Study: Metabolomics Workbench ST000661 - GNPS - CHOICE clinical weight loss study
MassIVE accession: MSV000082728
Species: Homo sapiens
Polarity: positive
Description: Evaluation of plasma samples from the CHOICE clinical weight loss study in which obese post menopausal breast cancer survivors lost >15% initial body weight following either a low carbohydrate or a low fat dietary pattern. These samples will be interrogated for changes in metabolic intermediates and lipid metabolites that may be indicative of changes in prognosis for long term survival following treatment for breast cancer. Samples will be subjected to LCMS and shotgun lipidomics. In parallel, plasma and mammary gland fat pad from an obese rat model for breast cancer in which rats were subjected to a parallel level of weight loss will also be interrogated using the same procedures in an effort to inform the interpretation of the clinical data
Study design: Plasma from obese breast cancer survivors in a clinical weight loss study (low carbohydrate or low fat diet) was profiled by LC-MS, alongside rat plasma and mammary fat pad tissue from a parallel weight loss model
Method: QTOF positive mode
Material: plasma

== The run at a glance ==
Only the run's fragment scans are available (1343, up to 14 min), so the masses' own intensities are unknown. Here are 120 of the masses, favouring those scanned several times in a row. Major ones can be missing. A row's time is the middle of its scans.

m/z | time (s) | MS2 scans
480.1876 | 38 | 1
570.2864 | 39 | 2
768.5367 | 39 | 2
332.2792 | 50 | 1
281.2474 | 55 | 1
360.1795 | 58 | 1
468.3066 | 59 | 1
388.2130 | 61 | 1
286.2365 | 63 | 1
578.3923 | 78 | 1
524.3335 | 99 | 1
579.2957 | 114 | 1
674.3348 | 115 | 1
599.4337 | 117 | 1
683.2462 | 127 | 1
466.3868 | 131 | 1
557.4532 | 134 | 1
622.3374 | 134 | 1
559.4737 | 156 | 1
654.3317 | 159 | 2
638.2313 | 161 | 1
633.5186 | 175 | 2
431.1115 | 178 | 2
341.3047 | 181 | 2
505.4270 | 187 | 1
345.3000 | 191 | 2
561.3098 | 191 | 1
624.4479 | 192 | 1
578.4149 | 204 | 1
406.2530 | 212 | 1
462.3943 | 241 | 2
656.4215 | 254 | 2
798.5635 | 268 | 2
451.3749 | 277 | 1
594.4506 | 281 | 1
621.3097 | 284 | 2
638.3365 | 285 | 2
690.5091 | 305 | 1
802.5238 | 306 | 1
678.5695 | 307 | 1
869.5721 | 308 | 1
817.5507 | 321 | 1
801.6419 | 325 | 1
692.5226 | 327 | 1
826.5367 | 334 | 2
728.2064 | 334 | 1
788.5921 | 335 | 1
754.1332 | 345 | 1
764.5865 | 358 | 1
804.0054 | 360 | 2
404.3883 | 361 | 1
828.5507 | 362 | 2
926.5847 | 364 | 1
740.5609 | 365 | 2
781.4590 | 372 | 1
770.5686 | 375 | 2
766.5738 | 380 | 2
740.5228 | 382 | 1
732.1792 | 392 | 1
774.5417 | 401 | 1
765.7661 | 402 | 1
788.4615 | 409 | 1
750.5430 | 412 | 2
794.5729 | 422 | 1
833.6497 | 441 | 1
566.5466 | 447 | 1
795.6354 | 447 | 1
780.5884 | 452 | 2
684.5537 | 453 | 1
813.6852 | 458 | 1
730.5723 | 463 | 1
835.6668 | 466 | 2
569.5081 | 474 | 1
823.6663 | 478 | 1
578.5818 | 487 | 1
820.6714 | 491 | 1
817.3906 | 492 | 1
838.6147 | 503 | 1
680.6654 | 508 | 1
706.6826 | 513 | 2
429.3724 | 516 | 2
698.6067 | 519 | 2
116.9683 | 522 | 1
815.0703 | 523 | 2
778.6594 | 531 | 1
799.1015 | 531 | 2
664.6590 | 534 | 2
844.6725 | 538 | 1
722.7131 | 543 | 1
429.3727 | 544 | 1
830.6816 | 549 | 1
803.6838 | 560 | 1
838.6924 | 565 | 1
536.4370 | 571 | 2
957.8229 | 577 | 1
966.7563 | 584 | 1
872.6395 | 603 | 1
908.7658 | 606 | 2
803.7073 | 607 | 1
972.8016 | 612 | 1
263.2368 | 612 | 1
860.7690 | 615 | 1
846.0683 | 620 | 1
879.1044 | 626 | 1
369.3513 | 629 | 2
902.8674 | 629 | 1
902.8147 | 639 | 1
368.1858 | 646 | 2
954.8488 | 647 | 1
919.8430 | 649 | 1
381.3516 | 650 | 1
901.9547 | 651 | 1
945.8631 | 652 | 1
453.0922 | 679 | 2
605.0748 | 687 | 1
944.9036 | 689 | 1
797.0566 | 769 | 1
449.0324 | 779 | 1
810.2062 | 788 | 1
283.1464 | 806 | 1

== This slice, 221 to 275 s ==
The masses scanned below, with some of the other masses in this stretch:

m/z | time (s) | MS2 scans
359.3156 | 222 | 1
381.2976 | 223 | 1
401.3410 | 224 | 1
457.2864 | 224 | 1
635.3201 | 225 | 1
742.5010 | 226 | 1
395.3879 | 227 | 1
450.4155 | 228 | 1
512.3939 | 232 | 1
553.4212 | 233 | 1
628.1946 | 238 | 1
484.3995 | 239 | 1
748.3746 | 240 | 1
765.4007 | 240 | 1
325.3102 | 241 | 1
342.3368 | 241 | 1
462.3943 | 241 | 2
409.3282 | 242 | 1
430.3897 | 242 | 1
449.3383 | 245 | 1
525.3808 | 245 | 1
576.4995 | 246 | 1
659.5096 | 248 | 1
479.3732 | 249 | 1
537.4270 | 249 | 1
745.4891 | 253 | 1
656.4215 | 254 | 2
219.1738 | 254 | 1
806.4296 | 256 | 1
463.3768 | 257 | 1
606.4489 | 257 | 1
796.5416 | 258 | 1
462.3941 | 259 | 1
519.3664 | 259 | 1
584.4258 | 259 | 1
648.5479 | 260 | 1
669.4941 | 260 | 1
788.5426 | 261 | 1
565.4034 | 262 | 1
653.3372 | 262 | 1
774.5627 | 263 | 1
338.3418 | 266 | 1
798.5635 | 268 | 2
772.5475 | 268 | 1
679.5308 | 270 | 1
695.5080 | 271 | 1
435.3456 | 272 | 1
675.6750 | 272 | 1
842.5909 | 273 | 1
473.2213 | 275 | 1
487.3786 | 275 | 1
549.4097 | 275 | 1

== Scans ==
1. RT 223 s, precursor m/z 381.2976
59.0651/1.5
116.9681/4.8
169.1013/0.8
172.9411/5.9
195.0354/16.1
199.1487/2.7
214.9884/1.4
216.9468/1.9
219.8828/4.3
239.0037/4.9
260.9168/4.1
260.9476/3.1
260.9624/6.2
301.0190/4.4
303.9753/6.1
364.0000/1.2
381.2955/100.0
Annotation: Ion formula probably C21H42NaO4+. Another ion of the same compound would help confirm this.

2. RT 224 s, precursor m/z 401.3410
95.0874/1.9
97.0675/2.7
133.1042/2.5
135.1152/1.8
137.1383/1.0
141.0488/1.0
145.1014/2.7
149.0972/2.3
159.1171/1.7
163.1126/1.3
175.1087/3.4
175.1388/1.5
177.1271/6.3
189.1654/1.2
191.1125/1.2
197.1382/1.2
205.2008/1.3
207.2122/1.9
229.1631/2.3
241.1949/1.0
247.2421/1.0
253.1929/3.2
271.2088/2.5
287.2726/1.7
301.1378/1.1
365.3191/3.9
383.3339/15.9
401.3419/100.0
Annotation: Ion formula C27H45O2+; adduct and structure open.

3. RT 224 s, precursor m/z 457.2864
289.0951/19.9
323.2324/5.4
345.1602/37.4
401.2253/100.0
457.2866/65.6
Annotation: Ion C28H42O3P+, likely [M+H]+ of C28H41O3P; structure open.
Possible structures for C28H41O3P [M+H]+ (probability): CC(C)(C)c1cc(C(C)(C)C)c2op(O)oc3c(C(C)(C)C)cc(C(C)(C)C)cc3c2c1: 27% | something else: 73%
Peaks: 345.1602 C20H26O3P+ | 401.2253 C24H34O3P+ | 457.2866 C28H42O3P+ precursor

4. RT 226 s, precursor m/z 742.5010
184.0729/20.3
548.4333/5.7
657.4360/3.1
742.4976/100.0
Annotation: Probably PC 32:4;O, C40H72NO9P, as [M+H]+.
Peaks: 184.0729 C5H15NO4P+ | 548.4333 C33H58NO5+ | 657.4360 C35H64NO8P+• | 742.4976 C40H73NO9P+ precursor

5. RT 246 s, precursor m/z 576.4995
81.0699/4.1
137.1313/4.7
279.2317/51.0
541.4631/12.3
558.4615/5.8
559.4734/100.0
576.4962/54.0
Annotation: Ion C36H66NO4+, likely [M+NH4]+ of C36H62O4; structure open.
Peaks: 81.0699 C6H9+ | 279.2317 C18H31O2+ | 541.4631 C36H61O3+ | 559.4734 C36H63O4+ | 576.4962 C36H66NO4+ precursor

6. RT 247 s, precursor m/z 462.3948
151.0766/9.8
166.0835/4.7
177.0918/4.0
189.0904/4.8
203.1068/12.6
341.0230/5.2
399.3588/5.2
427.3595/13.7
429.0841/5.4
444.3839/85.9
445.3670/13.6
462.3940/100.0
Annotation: Ion formula probably C29H52NO3+.
Peaks: 177.0918 C11H13O2+ | 189.0904 C12H13O2+ | 203.1068 C13H15O2+ | 427.3595 C29H47O2+ | 444.3839 C29H50NO2+ | 445.3670 C29H49O3+ | 462.3940 C29H52NO3+ precursor

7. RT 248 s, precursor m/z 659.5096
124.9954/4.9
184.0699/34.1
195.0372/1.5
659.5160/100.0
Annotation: Ion formula probably C36H72N2O6P+. A better scan would help confirm this.

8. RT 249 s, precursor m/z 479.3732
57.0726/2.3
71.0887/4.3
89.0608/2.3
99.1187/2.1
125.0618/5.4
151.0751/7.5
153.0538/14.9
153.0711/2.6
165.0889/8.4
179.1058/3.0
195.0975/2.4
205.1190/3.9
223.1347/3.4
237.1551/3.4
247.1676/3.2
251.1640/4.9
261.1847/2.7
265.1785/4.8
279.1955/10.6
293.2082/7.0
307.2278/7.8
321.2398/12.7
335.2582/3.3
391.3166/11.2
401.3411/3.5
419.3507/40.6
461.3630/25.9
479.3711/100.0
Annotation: Ion C29H51O5+, likely [M+H]+ of C29H50O5; structure open. A better scan would help confirm this.
Peaks: 151.0751 C9H11O2+ | 179.1058 C11H15O2+ | 251.1640 C15H23O3+ | 261.1847 C17H25O2+ | 279.1955 C17H27O3+ | 307.2278 C19H31O3+ | 335.2582 C21H35O3+ | 401.3411 C27H45O2+ | 419.3507 C27H47O3+ | 461.3630 C29H49O4+ | 479.3711 C29H51O5+ precursor

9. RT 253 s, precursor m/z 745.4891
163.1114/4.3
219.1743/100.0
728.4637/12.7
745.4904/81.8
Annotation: Tentatively CC(C)(C)c1cc(Cn2c(=O)n(Cc3cc(C(C)(C)C)c(O)c(C(C)(C)C)c3)c(=O)n(Cc3cc(C(C)(C)C)c(O)c(C(C)(C)C)c3)c2=O)ccc1O (C44H61N3O6, [M+NH4]+). Class: Benzene and substituted derivatives.
Possible structures for C44H61N3O6 [M+NH4]+ (probability): CC(C)(C)c1cc(Cn2c(=O)n(Cc3cc(C(C)(C)C)c(O)c(C(C)(C)C)c3)c(=O)n(Cc3cc(C(C)(C)C)c(O)c(C(C)(C)C)c3)c2=O)ccc1O: 67% | something else: 33%
Peaks: 163.1114 C11H15O+ | 219.1743 C15H23O+ | 728.4637 C44H62N3O6+ | 745.4904 C44H65N4O6+ precursor

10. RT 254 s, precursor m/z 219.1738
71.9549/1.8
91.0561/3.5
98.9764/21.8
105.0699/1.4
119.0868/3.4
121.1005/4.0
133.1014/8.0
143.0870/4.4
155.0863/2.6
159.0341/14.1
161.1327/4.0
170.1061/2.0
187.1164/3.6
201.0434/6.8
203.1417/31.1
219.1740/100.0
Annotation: Ion formula C15H23O+; adduct and structure open. A better scan would help confirm this.

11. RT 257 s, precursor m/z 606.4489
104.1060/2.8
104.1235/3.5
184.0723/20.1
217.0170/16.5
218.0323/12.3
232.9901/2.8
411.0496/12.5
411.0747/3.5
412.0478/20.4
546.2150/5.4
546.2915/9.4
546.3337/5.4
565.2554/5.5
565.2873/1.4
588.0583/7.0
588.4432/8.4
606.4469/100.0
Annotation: Lipid: LPC 24:1 (C32H64NO7P, [M+H]+).

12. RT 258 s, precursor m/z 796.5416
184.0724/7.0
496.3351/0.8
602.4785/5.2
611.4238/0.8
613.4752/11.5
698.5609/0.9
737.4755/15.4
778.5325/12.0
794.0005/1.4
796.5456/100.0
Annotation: Ion formula probably C44H79NO9P+.
Peaks: 602.4785 C37H64NO5+ | 613.4752 C39H66O3P+ | 737.4755 C41H70O9P+ | 796.5456 C44H79NO9P+ precursor

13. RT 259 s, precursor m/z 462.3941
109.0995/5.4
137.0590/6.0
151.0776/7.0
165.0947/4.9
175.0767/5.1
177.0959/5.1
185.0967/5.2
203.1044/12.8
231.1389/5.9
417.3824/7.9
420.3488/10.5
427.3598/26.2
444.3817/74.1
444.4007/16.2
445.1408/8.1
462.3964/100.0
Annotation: Ion formula probably C29H52NO3+.
Peaks: 137.0590 C8H9O2+ | 185.0967 C13H13O+ | 231.1389 C15H19O2+ | 420.3488 C26H46NO3+ | 427.3598 C29H47O2+ | 444.3817 C29H50NO2+ | 462.3964 C29H52NO3+ precursor

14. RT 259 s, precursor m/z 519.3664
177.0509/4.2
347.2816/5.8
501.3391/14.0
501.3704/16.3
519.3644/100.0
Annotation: Ion formula probably C29H52NaO6+. A better scan would help confirm this.

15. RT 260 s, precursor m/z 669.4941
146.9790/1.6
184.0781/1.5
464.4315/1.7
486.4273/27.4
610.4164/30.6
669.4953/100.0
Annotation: Ion formula probably C35H71N2NaO6P+. A better scan would help confirm this.

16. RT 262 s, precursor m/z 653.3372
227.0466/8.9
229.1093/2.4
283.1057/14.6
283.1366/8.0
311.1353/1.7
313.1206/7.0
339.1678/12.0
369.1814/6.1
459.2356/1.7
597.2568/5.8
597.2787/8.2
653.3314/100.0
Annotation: Ion formula probably C33H50N4NaO6S+. A better scan would help confirm this.
Possible structures for C33H50N4O6S [M+Na]+ (probability): Remikiren, CC(C)(C)S(=O)(=O)CC(Cc1ccccc1)C(=O)NC(Cc1cnc[nH]1)C(=O)NC(CC1CCCCC1)C(O)C(O)C1CC1: 27% | something else: 73%

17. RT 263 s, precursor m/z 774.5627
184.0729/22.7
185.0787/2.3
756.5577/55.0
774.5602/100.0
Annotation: Probably PC 34:2;O, C42H80NO9P, as [M+H]+.
Peaks: 184.0729 C5H15NO4P+ | 756.5577 C42H79NO8P+ | 774.5602 C42H81NO9P+ precursor

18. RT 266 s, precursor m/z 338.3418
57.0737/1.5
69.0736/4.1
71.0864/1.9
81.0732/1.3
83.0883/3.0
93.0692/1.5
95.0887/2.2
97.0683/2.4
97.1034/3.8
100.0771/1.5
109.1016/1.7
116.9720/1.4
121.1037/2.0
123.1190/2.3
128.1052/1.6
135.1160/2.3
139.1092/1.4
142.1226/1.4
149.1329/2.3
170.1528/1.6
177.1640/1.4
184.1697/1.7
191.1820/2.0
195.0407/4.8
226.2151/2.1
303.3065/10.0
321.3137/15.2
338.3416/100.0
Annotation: Tentatively the lipid FA 22:1 amide (C22H43NO, [M+H]+). A better scan would help confirm this.
Peaks: 71.0864 C5H11+ | 93.0692 C7H9+ | 109.1016 C8H13+ | 135.1160 C10H15+ | 142.1226 C8H16NO+ | 149.1329 C11H17+ | 177.1640 C13H21+ | 184.1697 C11H22NO+ | 303.3065 C22H39+ | 321.3137 C22H41O+ | 338.3416 C22H44NO+ precursor

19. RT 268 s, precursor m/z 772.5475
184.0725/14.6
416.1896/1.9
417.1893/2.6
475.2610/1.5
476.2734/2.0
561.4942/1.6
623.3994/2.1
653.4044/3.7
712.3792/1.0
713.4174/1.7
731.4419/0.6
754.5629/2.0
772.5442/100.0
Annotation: Ion formula probably C42H79NO9P+. A better scan would help confirm this.

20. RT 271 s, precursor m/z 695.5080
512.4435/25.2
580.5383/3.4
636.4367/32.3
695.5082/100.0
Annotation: [M+Na]+ of SM 32:2;O2, C37H73N2O6P.
Peaks: 512.4435 C32H59NNaO2+ | 636.4367 C34H64NNaO6P+ | 695.5082 C37H73N2NaO6P+ precursor

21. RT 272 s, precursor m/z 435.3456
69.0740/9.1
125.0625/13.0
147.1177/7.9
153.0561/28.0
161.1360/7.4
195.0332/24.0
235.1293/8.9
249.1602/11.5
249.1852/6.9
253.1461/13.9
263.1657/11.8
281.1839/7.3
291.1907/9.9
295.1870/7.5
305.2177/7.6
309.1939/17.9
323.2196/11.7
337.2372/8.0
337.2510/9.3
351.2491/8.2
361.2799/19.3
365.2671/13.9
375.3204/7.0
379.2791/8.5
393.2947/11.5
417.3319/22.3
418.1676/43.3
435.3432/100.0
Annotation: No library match. No confident formula. Fragments with one fitting formula: 147.1177 C11H15+.

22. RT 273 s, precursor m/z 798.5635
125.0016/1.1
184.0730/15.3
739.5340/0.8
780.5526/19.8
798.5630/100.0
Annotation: Ion C44H81NO9P+, likely [M+H]+ of C44H80NO9P; structure open. Class: Glycerophospholipids.
Peaks: 184.0730 C5H15NO4P+ | 780.5526 C44H79NO8P+ | 798.5630 C44H81NO9P+ precursor

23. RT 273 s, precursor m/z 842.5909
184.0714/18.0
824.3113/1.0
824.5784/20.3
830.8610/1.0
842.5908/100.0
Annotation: Tentatively the lipid PC O-38:5;O3 (C46H84NO10P, [M+H]+).
Peaks: 824.5784 C46H83NO9P+ | 842.5908 C46H85NO10P+ precursor

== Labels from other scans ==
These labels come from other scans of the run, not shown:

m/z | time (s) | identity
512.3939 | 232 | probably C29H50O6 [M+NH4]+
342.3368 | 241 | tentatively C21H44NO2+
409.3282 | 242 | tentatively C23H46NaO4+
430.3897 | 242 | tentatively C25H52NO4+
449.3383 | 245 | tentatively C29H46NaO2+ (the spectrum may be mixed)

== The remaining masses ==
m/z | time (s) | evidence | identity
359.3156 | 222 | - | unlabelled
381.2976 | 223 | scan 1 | tentatively C21H42NaO4+
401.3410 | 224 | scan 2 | probably C27H45O2+
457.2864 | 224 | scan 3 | probably C28H41O3P [M+H]+
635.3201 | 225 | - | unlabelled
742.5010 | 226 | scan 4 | likely PC 32:4;O, C40H72NO9P [M+H]+
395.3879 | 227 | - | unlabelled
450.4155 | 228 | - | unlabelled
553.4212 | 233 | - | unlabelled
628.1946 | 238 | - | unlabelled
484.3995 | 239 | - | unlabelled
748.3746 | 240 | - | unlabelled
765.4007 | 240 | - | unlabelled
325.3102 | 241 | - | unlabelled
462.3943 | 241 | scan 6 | tentatively C29H52NO3+
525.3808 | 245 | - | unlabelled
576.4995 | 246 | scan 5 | probably C36H62O4 [M+NH4]+
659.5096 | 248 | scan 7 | tentatively C36H72N2O6P+
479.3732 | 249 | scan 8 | probably C29H50O5 [M+H]+
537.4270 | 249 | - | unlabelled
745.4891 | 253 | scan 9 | tentatively CC(C)(C)c1cc(Cn2c(=O)n(Cc3cc(C(C)(C)C)c(O)c(C(C)(C)C)c3)c(=O)n(Cc3cc(C(C)(C)C)c(O)c(C(C)(C)C)c3)c2=O)ccc1O, C44H61N3O6 [M+NH4]+, usually a lab contaminant
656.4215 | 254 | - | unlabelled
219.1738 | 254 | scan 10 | probably C15H23O+
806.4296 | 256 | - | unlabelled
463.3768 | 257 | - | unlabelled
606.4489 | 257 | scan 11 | LPC 24:1, C32H64NO7P [M+H]+
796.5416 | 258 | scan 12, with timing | tentatively C44H79NO9P+, though it may just be [M+Na]+ of the molecule that gives 774.5627 (likely PC 34:2;O)
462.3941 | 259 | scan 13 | tentatively C29H52NO3+
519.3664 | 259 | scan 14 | tentatively C29H52NaO6+
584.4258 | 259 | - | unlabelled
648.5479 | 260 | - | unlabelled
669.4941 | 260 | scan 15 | tentatively C35H71N2NaO6P+
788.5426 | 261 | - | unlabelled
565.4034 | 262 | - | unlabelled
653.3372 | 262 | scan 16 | tentatively C33H50N4NaO6S+
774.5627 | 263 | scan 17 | likely PC 34:2;O, C42H80NO9P [M+H]+
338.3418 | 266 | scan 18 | tentatively FA 22:1 amide, C22H43NO [M+H]+, usually a lab contaminant
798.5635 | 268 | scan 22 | probably C44H80NO9P [M+H]+
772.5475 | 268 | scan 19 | tentatively C42H79NO9P+
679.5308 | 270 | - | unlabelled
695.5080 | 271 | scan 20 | SM 32:2;O2, C37H73N2O6P [M+Na]+
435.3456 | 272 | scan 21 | unlabelled
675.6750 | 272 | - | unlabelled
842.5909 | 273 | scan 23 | tentatively PC O-38:5;O3, C46H84NO10P [M+H]+
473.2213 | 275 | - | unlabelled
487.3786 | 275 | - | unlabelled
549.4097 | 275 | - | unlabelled